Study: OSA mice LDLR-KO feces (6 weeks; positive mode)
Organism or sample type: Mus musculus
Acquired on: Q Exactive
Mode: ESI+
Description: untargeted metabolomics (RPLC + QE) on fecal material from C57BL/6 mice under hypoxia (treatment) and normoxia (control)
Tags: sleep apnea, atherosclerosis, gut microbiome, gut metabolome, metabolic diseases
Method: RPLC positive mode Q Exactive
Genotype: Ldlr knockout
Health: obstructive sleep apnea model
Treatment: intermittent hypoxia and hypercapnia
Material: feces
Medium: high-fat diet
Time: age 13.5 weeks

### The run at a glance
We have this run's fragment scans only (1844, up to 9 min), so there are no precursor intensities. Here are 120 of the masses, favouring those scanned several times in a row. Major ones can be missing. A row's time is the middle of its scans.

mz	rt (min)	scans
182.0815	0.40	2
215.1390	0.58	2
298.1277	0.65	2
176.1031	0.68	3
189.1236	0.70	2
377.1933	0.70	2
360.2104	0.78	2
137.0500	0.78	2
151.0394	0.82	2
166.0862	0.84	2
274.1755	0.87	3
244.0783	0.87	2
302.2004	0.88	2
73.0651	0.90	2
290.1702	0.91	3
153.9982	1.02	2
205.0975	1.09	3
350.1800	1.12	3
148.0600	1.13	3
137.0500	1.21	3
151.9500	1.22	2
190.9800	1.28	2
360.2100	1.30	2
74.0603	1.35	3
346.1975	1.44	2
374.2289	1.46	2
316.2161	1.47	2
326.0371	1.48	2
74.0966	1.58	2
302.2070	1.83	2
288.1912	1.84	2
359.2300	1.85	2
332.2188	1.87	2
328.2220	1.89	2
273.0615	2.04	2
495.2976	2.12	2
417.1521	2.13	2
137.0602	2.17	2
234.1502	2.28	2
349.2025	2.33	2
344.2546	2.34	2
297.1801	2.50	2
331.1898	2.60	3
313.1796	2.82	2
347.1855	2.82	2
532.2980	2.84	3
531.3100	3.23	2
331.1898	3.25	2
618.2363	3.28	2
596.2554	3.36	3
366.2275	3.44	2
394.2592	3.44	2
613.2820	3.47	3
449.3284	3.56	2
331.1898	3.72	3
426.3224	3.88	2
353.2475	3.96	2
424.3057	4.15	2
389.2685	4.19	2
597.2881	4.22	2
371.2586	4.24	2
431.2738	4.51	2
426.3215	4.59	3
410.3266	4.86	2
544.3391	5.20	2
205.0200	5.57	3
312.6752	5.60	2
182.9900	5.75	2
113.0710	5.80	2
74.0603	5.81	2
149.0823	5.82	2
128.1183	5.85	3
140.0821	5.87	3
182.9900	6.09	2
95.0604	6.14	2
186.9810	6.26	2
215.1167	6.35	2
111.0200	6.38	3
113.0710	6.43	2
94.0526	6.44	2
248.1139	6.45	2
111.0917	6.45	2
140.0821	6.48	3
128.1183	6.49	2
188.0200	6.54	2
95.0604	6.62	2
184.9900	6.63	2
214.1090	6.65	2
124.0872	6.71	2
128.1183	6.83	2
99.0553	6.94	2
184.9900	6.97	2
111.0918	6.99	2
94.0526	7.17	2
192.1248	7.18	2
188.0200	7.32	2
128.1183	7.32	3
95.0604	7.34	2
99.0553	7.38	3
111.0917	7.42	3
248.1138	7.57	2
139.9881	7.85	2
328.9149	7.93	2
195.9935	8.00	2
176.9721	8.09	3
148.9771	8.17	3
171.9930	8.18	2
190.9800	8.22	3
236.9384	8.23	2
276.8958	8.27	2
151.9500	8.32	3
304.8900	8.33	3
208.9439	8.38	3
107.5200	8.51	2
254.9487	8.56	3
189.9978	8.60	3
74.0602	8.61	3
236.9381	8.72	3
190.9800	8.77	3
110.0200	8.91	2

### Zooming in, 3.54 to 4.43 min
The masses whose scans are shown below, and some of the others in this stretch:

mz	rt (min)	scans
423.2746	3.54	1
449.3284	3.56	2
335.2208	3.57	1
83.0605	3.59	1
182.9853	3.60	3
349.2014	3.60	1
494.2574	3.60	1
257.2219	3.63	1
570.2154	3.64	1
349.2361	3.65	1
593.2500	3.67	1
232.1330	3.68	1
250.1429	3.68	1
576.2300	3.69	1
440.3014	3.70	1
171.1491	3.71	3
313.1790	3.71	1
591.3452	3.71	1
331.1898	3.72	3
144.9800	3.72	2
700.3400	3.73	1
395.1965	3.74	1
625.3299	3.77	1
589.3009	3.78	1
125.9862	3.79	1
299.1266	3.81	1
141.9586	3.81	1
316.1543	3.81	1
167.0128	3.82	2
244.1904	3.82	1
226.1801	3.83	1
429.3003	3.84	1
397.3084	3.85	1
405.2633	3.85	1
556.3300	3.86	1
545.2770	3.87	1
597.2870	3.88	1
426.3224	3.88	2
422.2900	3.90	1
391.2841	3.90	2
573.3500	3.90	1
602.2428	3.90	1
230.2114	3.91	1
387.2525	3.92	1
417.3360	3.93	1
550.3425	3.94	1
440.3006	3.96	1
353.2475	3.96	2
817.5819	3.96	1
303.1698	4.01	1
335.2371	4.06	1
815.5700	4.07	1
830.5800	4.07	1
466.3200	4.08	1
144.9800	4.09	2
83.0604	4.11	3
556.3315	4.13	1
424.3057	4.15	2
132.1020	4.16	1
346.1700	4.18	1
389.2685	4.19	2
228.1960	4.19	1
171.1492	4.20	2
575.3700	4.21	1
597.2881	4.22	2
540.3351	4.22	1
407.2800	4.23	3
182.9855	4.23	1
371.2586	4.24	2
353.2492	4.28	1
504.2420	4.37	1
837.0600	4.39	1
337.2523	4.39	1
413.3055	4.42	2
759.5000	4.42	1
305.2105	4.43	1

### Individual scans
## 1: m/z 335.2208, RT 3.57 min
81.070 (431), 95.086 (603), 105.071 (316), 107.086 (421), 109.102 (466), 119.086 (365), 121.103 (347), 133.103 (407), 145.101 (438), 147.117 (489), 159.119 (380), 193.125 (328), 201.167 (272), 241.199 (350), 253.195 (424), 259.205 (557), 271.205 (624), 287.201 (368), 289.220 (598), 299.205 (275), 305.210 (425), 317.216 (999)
Neutral losses: CH2O to 305.210, CH2O2 + H2O to 271.205. Low-mass fragments fit 147.117 C11H15+, 145.101 C11H13+, 119.086 C9H11+, 109.102 C8H13+, 107.086 C8H11+, 95.086 C7H11+, 81.070 C6H9+.

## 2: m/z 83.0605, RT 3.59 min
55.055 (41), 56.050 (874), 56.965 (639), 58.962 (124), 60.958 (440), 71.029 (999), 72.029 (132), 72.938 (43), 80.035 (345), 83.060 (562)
Ion formula C4H7N2+; adduct and structure open. This scan alone may not settle the call. Much of the strong signal is not assigned to this ion.

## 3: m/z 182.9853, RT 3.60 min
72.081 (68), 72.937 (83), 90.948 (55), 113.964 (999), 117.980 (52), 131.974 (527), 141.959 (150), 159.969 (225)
Reads as inorganic or metal-containing ion. Estimated probability 0.80.

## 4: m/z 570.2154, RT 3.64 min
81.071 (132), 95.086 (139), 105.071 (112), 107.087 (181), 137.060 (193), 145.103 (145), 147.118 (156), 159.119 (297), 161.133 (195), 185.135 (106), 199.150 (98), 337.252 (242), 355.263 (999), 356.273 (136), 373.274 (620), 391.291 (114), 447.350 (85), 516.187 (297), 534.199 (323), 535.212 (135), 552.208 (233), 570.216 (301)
Ranked ion formulas (unconfirmed): C27H35ClF2N3O6+, score 0.11. Low-mass fragments fit 161.133 C12H17+, 95.086 C7H11+, 81.071 C6H9+.

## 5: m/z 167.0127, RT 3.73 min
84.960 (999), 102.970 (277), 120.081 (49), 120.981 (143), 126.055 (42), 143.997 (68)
Reads as calcium adduct ion (CaC5H7N2O2+). Estimated probability 0.89.

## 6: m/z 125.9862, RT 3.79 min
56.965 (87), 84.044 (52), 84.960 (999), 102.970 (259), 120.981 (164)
Reads as calcium adduct ion (CaC3H4NO2+). Estimated probability 0.65.

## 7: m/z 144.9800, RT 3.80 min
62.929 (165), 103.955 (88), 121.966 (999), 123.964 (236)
Reads as inorganic or metal-containing ion. Estimated probability 0.80.

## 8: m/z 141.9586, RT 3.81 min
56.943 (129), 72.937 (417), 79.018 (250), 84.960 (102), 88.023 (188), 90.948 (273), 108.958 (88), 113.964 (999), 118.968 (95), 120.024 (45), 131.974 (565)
Reads as inorganic or metal-containing ion. Estimated probability 0.80.

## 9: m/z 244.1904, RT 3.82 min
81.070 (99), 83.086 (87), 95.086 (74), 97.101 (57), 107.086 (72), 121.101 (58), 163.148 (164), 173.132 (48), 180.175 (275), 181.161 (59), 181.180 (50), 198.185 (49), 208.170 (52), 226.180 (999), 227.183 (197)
Ion C13H26NO3+, likely [M+H]+ of C13H25NO3; structure open. Estimated probability 0.98. Likely class: Fatty Acyls.
Assigned peaks: m/z 226.180 C13H24NO2+ loss of H2O; m/z 208.170 C13H22NO+ loss of 2 H2O; m/z 198.185 C12H24NO+ loss of CH2O2; m/z 180.175 C12H22N+ loss of CH2O2 + H2O; m/z 173.132 C13H17+; m/z 163.148 C12H19+; m/z 121.101 C9H13+; m/z 107.086 C8H11+; m/z 97.101 C7H13+; m/z 95.086 C7H11+; m/z 83.086 C6H11+; m/z 81.070 C6H9+
Ranked candidates for C13H25NO3 [M+H]+: 0.21 13-amino-13-oxotridecanoic acid, NC(=O)CCCCCCCCCCCC(=O)O (in silico); 0.79 something else

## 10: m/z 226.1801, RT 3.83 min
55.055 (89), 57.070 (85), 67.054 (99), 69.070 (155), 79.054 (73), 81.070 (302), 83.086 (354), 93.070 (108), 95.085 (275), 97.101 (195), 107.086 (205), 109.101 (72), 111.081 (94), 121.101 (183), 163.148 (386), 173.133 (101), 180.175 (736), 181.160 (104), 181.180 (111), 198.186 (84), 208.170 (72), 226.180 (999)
Elutes with scan 9, and the two masses fit one molecule, C13H25NO3, as [M+H]+ there and [M+H-H2O]+ here. The ion is then C13H24NO2+.
Assigned peaks: m/z 226.180 C13H24NO2+ precursor; m/z 180.175 C12H22N+ loss of CH2O2; m/z 163.148 C12H19+ loss of CH5NO2; m/z 121.101 C9H13+; m/z 111.081 C7H11O+; m/z 109.101 C8H13+; m/z 107.086 C8H11+; m/z 97.101 C7H13+; m/z 95.085 C7H11+; m/z 93.070 C7H9+; m/z 83.086 C6H11+; m/z 81.070 C6H9+; m/z 79.054 C6H7+; m/z 69.070 C5H9+; m/z 67.054 C5H7+; m/z 57.070 C4H9+; m/z 55.055 C4H7+

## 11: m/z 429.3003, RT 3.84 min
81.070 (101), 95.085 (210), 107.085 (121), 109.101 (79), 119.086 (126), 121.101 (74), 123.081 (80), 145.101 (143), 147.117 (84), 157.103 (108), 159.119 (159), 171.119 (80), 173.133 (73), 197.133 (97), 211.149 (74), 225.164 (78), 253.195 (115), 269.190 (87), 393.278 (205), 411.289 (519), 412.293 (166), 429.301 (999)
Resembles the [M+H-2H2O]+ spectrum of a known compound (CC(CCCC(CO)C(=O)O)C1CCC2C3C(O)CC4CC(O)CCC4(C)C3CC(O)C12C, m/z 431.3156); the precursor differs by -H2. 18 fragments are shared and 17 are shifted. That gives C27H41O4+. Treat the relationship as a lead only.
Assigned peaks: m/z 429.301 C27H41O4+ precursor; m/z 411.289 C27H39O3+ loss of H2O; m/z 393.278 C27H37O2+ loss of 2 H2O; m/z 253.195 C19H25+; m/z 225.164 C17H21+; m/z 211.149 C16H19+; m/z 197.133 C15H17+; m/z 173.133 C13H17+; m/z 147.117 C11H15+; m/z 145.101 C11H13+; m/z 121.101 C9H13+; m/z 119.086 C9H11+; m/z 109.101 C8H13+; m/z 107.085 C8H11+; m/z 95.085 C7H11+

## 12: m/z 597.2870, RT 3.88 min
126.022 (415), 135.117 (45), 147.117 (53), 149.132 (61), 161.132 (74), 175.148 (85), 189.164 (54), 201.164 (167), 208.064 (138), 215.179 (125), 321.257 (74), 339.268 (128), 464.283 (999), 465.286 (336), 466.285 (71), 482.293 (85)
Taurochenodeoxycholic acid 3-sulfate, CC(CCC(=O)NCCS(=O)(=O)O)C1CCC2C3C(O)CC4CC(OS(=O)(=O)O)CCC4(C)C3CCC12C or a close isomer (C26H45NO9S2, [M+NH4]+). Estimated probability 0.91. Likely class: Steroids and steroid derivatives.
Assigned peaks: m/z 339.268 C24H35O+; m/z 215.179 C16H23+; m/z 208.064 C7H14NO4S+; m/z 201.164 C15H21+; m/z 189.164 C14H21+; m/z 175.148 C13H19+; m/z 161.132 C12H17+; m/z 149.132 C11H17+; m/z 147.117 C11H15+; m/z 135.117 C10H15+; m/z 126.022 C2H8NO3S+
Ranked candidates for C26H45NO9S2 [M+NH4]+: 0.38 Taurochenodeoxycholic acid 3-sulfate, CC(CCC(=O)NCCS(=O)(=O)O)C1CCC2C3C(O)CC4CC(OS(=O)(=O)O)CCC4(C)C3CCC12C; 0.12 Taurochenodeoxycholic acid 7-sulfate, CC(CCC(=O)NCCS(=O)(=O)O)C1CCC2C3C(OS(=O)(=O)O)CC4CC(O)CCC4(C)C3CCC12C; 0.09 taurodeoxycholic acid 3-sulfate, CC(CCC(=O)NCCS(=O)(=O)O)C1CCC2C3CCC4CC(OS(=O)(=O)O)CCC4(C)C3CC(O)C12C; 0.41 something else

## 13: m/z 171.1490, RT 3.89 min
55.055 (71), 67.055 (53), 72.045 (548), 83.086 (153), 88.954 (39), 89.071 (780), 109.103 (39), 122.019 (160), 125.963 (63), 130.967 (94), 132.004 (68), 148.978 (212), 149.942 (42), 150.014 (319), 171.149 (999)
Tentatively 3-Cyclohexyl-1,1-dimethylurea, CN(C)C(=O)NC1CCCCC1 (C9H18N2O, [M+H]+). Estimated probability 0.62. Likely class: Organic carbonic acids and derivatives.
Assigned peaks: m/z 171.149 C9H19N2O+ precursor; m/z 89.071 C3H9N2O+ loss of C6H10; m/z 83.086 C6H11+ loss of C3H8N2O; m/z 72.045 C3H6NO+ loss of C6H13N; m/z 67.055 C5H7+; m/z 55.055 C4H7+
Ranked candidates for C9H18N2O [M+H]+: 0.62 3-Cyclohexyl-1,1-dimethylurea, CN(C)C(=O)NC1CCCCC1; 0.38 something else

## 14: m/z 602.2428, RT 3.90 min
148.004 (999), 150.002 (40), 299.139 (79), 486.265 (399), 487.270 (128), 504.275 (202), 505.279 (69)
Elutes with scan 12, and together they fit one molecule, C26H45NO9S2, as [M+NH4]+ there and [M+Na]+ here. Without that clue: Level 2: C26H45NO9S2 | [M+Na]+ | C1CC2CC(OS(=O)(=O)O)CCC2(C)C2CC(O)C3(C)C(C(C)CCC(=O)NCCS(=O)(=O)O)CCC3C12 The spectrum does not separate it from CC(CCC(=O)NCCS(=O)(=O)O)C1CCC2C3C(O)CC4CC(OS(=O)(=O)O)CCC4(C)C3CCC12C.
Assigned peaks: m/z 504.275 C26H43NNaO5S+ loss of H2O4S

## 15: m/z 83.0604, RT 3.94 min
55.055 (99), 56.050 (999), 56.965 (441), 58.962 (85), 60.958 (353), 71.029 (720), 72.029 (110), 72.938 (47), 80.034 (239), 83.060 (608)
Ion formula C4H7N2+; adduct and structure open. This scan alone may not settle the call. Much of the strong signal is not assigned to this ion.

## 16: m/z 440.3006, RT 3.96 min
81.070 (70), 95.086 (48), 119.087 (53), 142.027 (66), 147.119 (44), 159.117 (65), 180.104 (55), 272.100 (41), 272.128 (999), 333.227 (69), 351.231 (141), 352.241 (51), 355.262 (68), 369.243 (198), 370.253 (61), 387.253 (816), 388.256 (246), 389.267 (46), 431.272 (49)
Ion C24H42NO6+, likely [M+NH4]+ of C24H38O6; structure open.

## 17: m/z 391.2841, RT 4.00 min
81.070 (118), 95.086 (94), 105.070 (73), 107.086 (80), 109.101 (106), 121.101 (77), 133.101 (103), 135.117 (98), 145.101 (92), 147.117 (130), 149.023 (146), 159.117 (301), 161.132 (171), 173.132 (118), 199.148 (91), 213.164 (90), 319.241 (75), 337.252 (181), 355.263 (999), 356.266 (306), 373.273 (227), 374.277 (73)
Likely cholic acid, CC(CCC(=O)O)C1CCC2C3C(O)CC4CC(O)CCC4(C)C3CC(O)C12C or a close isomer (C24H40O5, [M+H-H2O]+). Estimated probability 0.74. Likely class: Steroids and steroid derivatives.
Assigned peaks: m/z 373.273 C24H37O3+ loss of H2O; m/z 355.263 C24H35O2+ loss of 2 H2O; m/z 337.252 C24H33O+ loss of 3 H2O; m/z 319.241 C24H31+; m/z 213.164 C16H21+; m/z 199.148 C15H19+; m/z 173.132 C13H17+; m/z 161.132 C12H17+; m/z 159.117 C12H15+; m/z 149.023 C8H5O3+; m/z 147.117 C11H15+; m/z 145.101 C11H13+; m/z 135.117 C10H15+; m/z 133.101 C10H13+; m/z 121.101 C9H13+; m/z 109.101 C8H13+; m/z 107.086 C8H11+; m/z 105.070 C8H9+; m/z 95.086 C7H11+; m/z 81.070 C6H9+
Ranked candidates: 0.35 cholic acid, CC(CCC(=O)O)C1CCC2C3C(O)CC4CC(O)CCC4(C)C3CC(O)C12C as [M+H-H2O]+; 0.04 CC(CCC(=O)O)C1CCC2C3CCC4CC(O)CCC4(C)C34OC4CC12C as [M+H]+; 0.04 3beta-Hydroxy-11-oxo-5beta-cholan-24-oic Acid, CC(CCC(=O)O)C1CCC2C3CCC4CC(O)CCC4(C)C3C(=O)CC12C as [M+H]+; 0.04 CC(CCC(=O)O)C1CCC2C3C(O)CC4CC(O)CCC4(C)C3C(O)CC12C as [M+H-H2O]+; 0.04 3alpha,12alpha,15alpha-Trihydroxy-5beta-cholan-24-oic Acid, CC(CCC(=O)O)C1CC(O)C2C3CCC4CC(O)CCC4(C)C3CC(O)C12C as [M+H-H2O]+; 0.49 something else

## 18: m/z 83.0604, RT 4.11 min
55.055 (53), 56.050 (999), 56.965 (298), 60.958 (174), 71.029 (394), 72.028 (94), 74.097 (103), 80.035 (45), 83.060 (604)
Tentatively Fomepizole, Cc1cn[nH]c1 (C4H6N2, [M+H]+). Estimated probability 0.67. Likely class: Azoles.
Assigned peaks: m/z 83.060 C4H7N2+ precursor; m/z 56.050 C3H6N+ loss of HCN
Ranked candidates for C4H6N2 [M+H]+: 0.67 Fomepizole, Cc1cn[nH]c1; 0.07 4-methylimidazole, Cc1cnc[nH]1; 0.26 something else

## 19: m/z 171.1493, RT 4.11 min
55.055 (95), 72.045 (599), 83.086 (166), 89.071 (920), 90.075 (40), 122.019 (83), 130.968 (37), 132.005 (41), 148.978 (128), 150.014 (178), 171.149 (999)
Tentatively 3-Cyclohexyl-1,1-dimethylurea, CN(C)C(=O)NC1CCCCC1 (C9H18N2O, [M+H]+). Estimated probability 0.63. Likely class: Organic carbonic acids and derivatives.
Assigned peaks: m/z 171.149 C9H19N2O+ precursor; m/z 89.071 C3H9N2O+ loss of C6H10; m/z 83.086 C6H11+ loss of C3H8N2O; m/z 72.045 C3H6NO+ loss of C6H13N; m/z 55.055 C4H7+
Ranked candidates for C9H18N2O [M+H]+: 0.63 3-Cyclohexyl-1,1-dimethylurea, CN(C)C(=O)NC1CCCCC1; 0.37 something else

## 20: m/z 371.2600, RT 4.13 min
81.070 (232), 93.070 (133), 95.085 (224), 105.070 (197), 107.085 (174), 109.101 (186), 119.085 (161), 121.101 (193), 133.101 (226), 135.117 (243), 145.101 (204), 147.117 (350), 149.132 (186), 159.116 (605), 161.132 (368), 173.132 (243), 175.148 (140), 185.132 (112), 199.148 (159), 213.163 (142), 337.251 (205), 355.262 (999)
Ion formula C24H35O3+; adduct and structure open. Estimated probability 0.96. Likely class: Steroids and steroid derivatives.
Assigned peaks: m/z 213.163 C16H21+; m/z 199.148 C15H19+; m/z 185.132 C14H17+; m/z 175.148 C13H19+; m/z 173.132 C13H17+; m/z 161.132 C12H17+; m/z 159.116 C12H15+; m/z 149.132 C11H17+; m/z 147.117 C11H15+; m/z 145.101 C11H13+; m/z 135.117 C10H15+; m/z 133.101 C10H13+; m/z 121.101 C9H13+; m/z 119.085 C9H11+; m/z 109.101 C8H13+; m/z 107.085 C8H11+; m/z 105.070 C8H9+; m/z 95.085 C7H11+; m/z 93.070 C7H9+; m/z 81.070 C6H9+
Ranked candidates for C24H38O5 [M+H-2H2O]+: 0.10 CC(CCC(=O)O)C1CCC2C3C(O)C(=O)C4CC(O)CCC4(C)C3CCC12C; 0.90 something else

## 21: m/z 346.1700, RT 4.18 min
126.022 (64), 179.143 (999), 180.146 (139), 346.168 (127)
Ion formula C16H28NO5S+; adduct and structure open. Estimated probability 0.92.
Assigned peaks: m/z 346.168 C16H28NO5S+ precursor; m/z 179.143 C12H19O+; m/z 126.022 C2H8NO3S+

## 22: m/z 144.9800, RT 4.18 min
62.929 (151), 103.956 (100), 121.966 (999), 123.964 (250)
Reads as inorganic or metal-containing ion. Estimated probability 0.80.

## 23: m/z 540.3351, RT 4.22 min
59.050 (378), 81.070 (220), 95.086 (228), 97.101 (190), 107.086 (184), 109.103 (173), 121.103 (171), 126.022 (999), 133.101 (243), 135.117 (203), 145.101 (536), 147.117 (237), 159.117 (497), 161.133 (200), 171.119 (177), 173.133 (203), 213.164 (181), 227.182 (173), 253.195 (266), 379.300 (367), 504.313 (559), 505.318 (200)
Ion formula C29H50NO6S+; adduct and structure open. Estimated probability 0.99. Likely class: Steroids and steroid derivatives.
Assigned peaks: m/z 504.313 C29H46NO4S+ loss of 2 H2O; m/z 379.300 C27H39O+; m/z 253.195 C19H25+; m/z 227.182 C14H27S+; m/z 213.164 C16H21+; m/z 173.133 C13H17+; m/z 161.133 C12H17+; m/z 159.117 C12H15+; m/z 147.117 C11H15+; m/z 145.101 C11H13+; m/z 135.117 C10H15+; m/z 133.101 C10H13+; m/z 126.022 C2H8NO3S+; m/z 107.086 C8H11+; m/z 97.101 C7H13+; m/z 95.086 C7H11+; m/z 81.070 C6H9+; m/z 59.050 C3H7O+
Ranked candidates for C29H51NO7S [M+H-H2O]+: 0.13 CC(CCCC(C)C1CCC2C3C(O)CC4CC(O)CCC4(C)C3CC(O)C12C)C(=O)NCCS(=O)(=O)O; 0.87 something else

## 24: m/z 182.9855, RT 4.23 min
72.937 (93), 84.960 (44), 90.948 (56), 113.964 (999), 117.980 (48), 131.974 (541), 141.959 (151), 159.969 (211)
Reads as inorganic or metal-containing ion. Estimated probability 0.80.

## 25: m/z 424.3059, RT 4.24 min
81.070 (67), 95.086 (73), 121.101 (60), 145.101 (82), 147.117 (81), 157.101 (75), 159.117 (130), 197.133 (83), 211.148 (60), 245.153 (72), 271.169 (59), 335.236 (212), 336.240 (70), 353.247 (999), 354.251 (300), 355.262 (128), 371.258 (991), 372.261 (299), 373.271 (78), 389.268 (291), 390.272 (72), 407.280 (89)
Likely 3-Dehydrocholic acid, CC(CCC(=O)O)C1CCC2C3C(O)CC4CC(=O)CCC4(C)C3CC(O)C12C or a close isomer (C24H38O5, [M+NH4]+). Estimated probability 0.85. Likely class: Steroids and steroid derivatives.
Assigned peaks: m/z 407.280 C24H39O5+ loss of NH3; m/z 389.268 C24H37O4+ loss of H2O + NH3; m/z 371.258 C24H35O3+ loss of 2 H2O + NH3; m/z 353.247 C24H33O2+; m/z 335.236 C24H31O+; m/z 211.148 C16H19+; m/z 197.133 C15H17+; m/z 159.117 C12H15+; m/z 157.101 C12H13+; m/z 147.117 C11H15+; m/z 145.101 C11H13+; m/z 121.101 C9H13+; m/z 95.086 C7H11+; m/z 81.070 C6H9+
Ranked candidates for C24H38O5 [M+NH4]+: 0.38 3-Dehydrocholic acid, CC(CCC(=O)O)C1CCC2C3C(O)CC4CC(=O)CCC4(C)C3CC(O)C12C; 0.62 something else

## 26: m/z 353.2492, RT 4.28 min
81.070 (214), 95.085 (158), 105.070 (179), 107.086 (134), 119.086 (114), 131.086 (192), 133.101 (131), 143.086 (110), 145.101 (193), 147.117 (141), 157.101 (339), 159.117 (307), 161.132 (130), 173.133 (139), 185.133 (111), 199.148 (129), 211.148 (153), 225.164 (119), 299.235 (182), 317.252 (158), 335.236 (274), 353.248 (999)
Ion formula C24H33O2+; adduct and structure open. Estimated probability 0.99. Likely class: Steroids and steroid derivatives.
Assigned peaks: m/z 353.248 C24H33O2+ precursor; m/z 335.236 C24H31O+ loss of H2O; m/z 225.164 C17H21+; m/z 211.148 C16H19+; m/z 199.148 C15H19+; m/z 185.133 C14H17+; m/z 173.133 C13H17+; m/z 161.132 C12H17+; m/z 159.117 C12H15+; m/z 157.101 C12H13+; m/z 147.117 C11H15+; m/z 145.101 C11H13+; m/z 143.086 C11H11+; m/z 133.101 C10H13+; m/z 131.086 C10H11+; m/z 119.086 C9H11+; m/z 107.086 C8H11+; m/z 105.070 C8H9+; m/z 95.085 C7H11+; m/z 81.070 C6H9+

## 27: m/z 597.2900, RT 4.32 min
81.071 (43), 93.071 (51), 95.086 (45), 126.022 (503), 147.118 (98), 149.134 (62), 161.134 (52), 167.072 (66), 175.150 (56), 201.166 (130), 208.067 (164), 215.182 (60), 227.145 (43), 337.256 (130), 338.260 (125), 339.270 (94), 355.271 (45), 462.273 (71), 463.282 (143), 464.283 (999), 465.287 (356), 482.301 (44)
Likely Taurochenodeoxycholic acid 3-sulfate, CC(CCC(=O)NCCS(=O)(=O)O)C1CCC2C3C(O)CC4CC(OS(=O)(=O)O)CCC4(C)C3CCC12C or a close isomer (C26H45NO9S2, [M+NH4]+). Estimated probability 0.79. Likely class: Steroids and steroid derivatives. This scan alone may not settle the call.
Assigned peaks: m/z 464.283 C22H42NO9+; m/z 338.260 C24H34O+•; m/z 337.256 C21H37OS+; m/z 215.182 C13H27S+; m/z 208.067 C10H12N2OS+•; m/z 201.166 C12H25S+; m/z 126.022 C2H8NO3S+; m/z 95.086 C7H11+; m/z 93.071 C7H9+; m/z 81.071 C6H9+
Ranked candidates for C26H45NO9S2 [M+NH4]+: 0.31 Taurochenodeoxycholic acid 3-sulfate, CC(CCC(=O)NCCS(=O)(=O)O)C1CCC2C3C(O)CC4CC(OS(=O)(=O)O)CCC4(C)C3CCC12C; 0.10 Taurochenodeoxycholic acid 7-sulfate, CC(CCC(=O)NCCS(=O)(=O)O)C1CCC2C3C(OS(=O)(=O)O)CC4CC(O)CCC4(C)C3CCC12C; 0.07 taurodeoxycholic acid 3-sulfate, CC(CCC(=O)NCCS(=O)(=O)O)C1CCC2C3CCC4CC(OS(=O)(=O)O)CCC4(C)C3CC(O)C12C; 0.52 something else

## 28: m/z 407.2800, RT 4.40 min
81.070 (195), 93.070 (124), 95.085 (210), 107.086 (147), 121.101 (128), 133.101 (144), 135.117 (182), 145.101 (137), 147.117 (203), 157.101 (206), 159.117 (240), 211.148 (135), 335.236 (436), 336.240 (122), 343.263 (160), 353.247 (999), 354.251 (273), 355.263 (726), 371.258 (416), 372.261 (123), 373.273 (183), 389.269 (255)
Appears at about the same time as scan 25, and together they fit one molecule, C24H38O5, as [M+NH4]+ there and [M+H]+ here. Without that clue: Level 3: C24H38O5 | [M+H]+ | CC(CCC(=O)O)C1CCC2C3C(=O)C(O)C4CC(O)CCC4(C)C3CCC12C or isomer The spectrum does not separate it from 3-alpha-7-beta-12-keto (CC(CCC(=O)O)C1CCC2C3C(O)CC4CC(O)CCC4(C)C3CC(=O)C12C).
Assigned peaks: m/z 389.269 C24H37O4+ loss of H2O; m/z 371.258 C24H35O3+ loss of 2 H2O; m/z 353.247 C24H33O2+ loss of 3 H2O; m/z 343.263 C23H35O2+ loss of CH2O2 + H2O; m/z 335.236 C24H31O+; m/z 211.148 C16H19+; m/z 159.117 C12H15+; m/z 157.101 C12H13+; m/z 147.117 C11H15+; m/z 145.101 C11H13+; m/z 135.117 C10H15+; m/z 133.101 C10H13+; m/z 121.101 C9H13+; m/z 107.086 C8H11+; m/z 95.085 C7H11+; m/z 93.070 C7H9+; m/z 81.070 C6H9+

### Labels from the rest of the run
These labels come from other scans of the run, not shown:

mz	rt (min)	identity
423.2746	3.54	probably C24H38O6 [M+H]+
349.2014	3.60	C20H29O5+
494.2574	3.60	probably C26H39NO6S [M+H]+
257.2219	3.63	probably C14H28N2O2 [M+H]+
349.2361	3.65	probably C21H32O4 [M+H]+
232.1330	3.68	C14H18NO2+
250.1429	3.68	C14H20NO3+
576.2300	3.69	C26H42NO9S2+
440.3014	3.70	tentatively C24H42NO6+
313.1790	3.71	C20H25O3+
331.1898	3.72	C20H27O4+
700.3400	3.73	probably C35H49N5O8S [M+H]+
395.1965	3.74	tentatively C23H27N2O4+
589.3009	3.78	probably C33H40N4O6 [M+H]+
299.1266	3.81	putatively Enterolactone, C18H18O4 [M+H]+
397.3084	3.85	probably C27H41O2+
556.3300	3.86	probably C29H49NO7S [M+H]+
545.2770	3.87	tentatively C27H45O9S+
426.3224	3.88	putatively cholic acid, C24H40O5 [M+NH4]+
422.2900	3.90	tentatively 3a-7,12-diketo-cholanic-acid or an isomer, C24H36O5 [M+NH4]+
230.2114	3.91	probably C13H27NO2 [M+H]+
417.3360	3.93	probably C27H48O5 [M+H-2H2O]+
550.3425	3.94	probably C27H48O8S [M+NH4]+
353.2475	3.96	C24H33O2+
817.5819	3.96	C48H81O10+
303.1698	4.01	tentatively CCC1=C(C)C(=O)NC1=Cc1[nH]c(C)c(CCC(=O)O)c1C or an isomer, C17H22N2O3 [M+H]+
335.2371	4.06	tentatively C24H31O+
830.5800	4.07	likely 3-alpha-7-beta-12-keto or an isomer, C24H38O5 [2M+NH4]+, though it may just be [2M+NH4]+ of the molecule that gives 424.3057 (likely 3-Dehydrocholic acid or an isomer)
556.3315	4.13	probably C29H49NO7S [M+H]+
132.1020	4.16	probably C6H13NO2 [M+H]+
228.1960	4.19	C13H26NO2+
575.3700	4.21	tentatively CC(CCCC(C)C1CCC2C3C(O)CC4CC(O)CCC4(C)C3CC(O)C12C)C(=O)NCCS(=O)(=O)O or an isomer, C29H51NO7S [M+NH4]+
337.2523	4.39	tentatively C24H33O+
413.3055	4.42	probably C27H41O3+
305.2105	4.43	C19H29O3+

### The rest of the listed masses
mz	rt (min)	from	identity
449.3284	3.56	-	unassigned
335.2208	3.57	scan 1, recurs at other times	unassigned (perhaps background, or a peak's tail)
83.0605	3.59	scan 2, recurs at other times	probably C4H7N2+ (the spectrum may be mixed) (perhaps background, or a peak's tail)
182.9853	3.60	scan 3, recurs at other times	probably an inorganic or metal-containing ion (perhaps background, or a peak's tail)
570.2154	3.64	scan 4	unassigned
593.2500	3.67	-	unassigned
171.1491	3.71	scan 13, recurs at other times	tentatively 3-Cyclohexyl-1,1-dimethylurea, C9H18N2O [M+H]+ (perhaps background, or a peak's tail)
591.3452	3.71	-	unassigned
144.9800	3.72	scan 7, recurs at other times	probably an inorganic or metal-containing ion (perhaps background, or a peak's tail)
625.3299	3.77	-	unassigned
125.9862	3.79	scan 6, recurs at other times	probably a calcium adduct ion (perhaps background, or a peak's tail)
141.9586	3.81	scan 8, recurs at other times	probably an inorganic or metal-containing ion (perhaps background, or a peak's tail)
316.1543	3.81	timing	probably [M+NH4]+ of the molecule that gives 299.1266 (putatively Enterolactone)
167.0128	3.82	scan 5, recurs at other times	probably a calcium adduct ion (perhaps background, or a peak's tail)
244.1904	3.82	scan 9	probably C13H25NO3 [M+H]+
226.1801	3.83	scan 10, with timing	probably [M+H-H2O]+ of the molecule that gives 244.1904 (C13H25NO3)
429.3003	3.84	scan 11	C27H41O4+
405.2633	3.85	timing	probably [M+H]+ of the molecule that gives 422.2900 (tentatively 3a-7,12-diketo-cholanic-acid or an isomer)
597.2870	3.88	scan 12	Taurochenodeoxycholic acid 3-sulfate or an isomer, C26H45NO9S2 [M+NH4]+
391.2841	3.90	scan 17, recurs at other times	likely cholic acid or an isomer, C24H40O5 [M+H-H2O]+ (perhaps background, or a peak's tail)
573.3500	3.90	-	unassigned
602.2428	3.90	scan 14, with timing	putatively CC(CCC(=O)NCCS(=O)(=O)O)C1CCC2C3CCC4CC(OS(=O)(=O)O)CCC4(C)C3CC(O)C12C or an isomer, C26H45NO9S2 [M+Na]+, though it may just be [M+Na]+ of the molecule that gives 597.2870 (Taurochenodeoxycholic acid 3-sulfate or an isomer)
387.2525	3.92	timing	probably [M+H-H2O]+ of the molecule that gives 422.2900 (tentatively 3a-7,12-diketo-cholanic-acid or an isomer)
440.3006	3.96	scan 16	probably C24H38O6 [M+NH4]+
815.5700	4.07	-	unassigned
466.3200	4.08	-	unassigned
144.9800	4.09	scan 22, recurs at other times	probably an inorganic or metal-containing ion (perhaps background, or a peak's tail)
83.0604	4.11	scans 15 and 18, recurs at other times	tentatively Fomepizole, C4H6N2 [M+H]+ (perhaps background, or a peak's tail)
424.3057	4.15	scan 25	likely 3-Dehydrocholic acid or an isomer, C24H38O5 [M+NH4]+
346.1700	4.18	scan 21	C16H28NO5S+
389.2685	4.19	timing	probably [M+H-H2O]+ of the molecule that gives 424.3057 (likely 3-Dehydrocholic acid or an isomer)
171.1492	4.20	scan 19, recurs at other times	tentatively 3-Cyclohexyl-1,1-dimethylurea, C9H18N2O [M+H]+ (perhaps background, or a peak's tail)
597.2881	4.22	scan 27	likely Taurochenodeoxycholic acid 3-sulfate or an isomer, C26H45NO9S2 [M+NH4]+
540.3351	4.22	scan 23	C29H50NO6S+
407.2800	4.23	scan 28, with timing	tentatively CC(CCC(=O)O)C1CCC2C3C(=O)C(O)C4CC(O)CCC4(C)C3CCC12C or an isomer, C24H38O5 [M+H]+, though it may just be [M+H]+ of the molecule that gives 424.3057 (likely 3-Dehydrocholic acid or an isomer)
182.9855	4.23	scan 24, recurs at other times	probably an inorganic or metal-containing ion (perhaps background, or a peak's tail)
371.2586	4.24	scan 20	C24H35O3+
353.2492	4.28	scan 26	C24H33O2+
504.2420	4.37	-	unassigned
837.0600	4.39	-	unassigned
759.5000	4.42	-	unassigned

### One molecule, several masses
- At 3.81 min, 2 masses probably come from one molecule, putatively Enterolactone (C18H18O4): 299.1266 [M+H]+ and 316.1543 [M+NH4]+.
- At 3.82 min, 2 masses probably come from one molecule, C13H25NO3: 244.1904 [M+H]+ and 226.1801 [M+H-H2O]+.
- At 3.90 min, 3 masses probably come from one molecule, tentatively 3a-7,12-diketo-cholanic-acid or an isomer (C24H36O5): 422.2900 [M+NH4]+, 405.2633 [M+H]+ and 387.2525 [M+H-H2O]+.
- At 4.15 min, 2 masses probably come from one molecule, likely 3-Dehydrocholic acid or an isomer (C24H38O5): 424.3057 [M+NH4]+ and 389.2685 [M+H-H2O]+.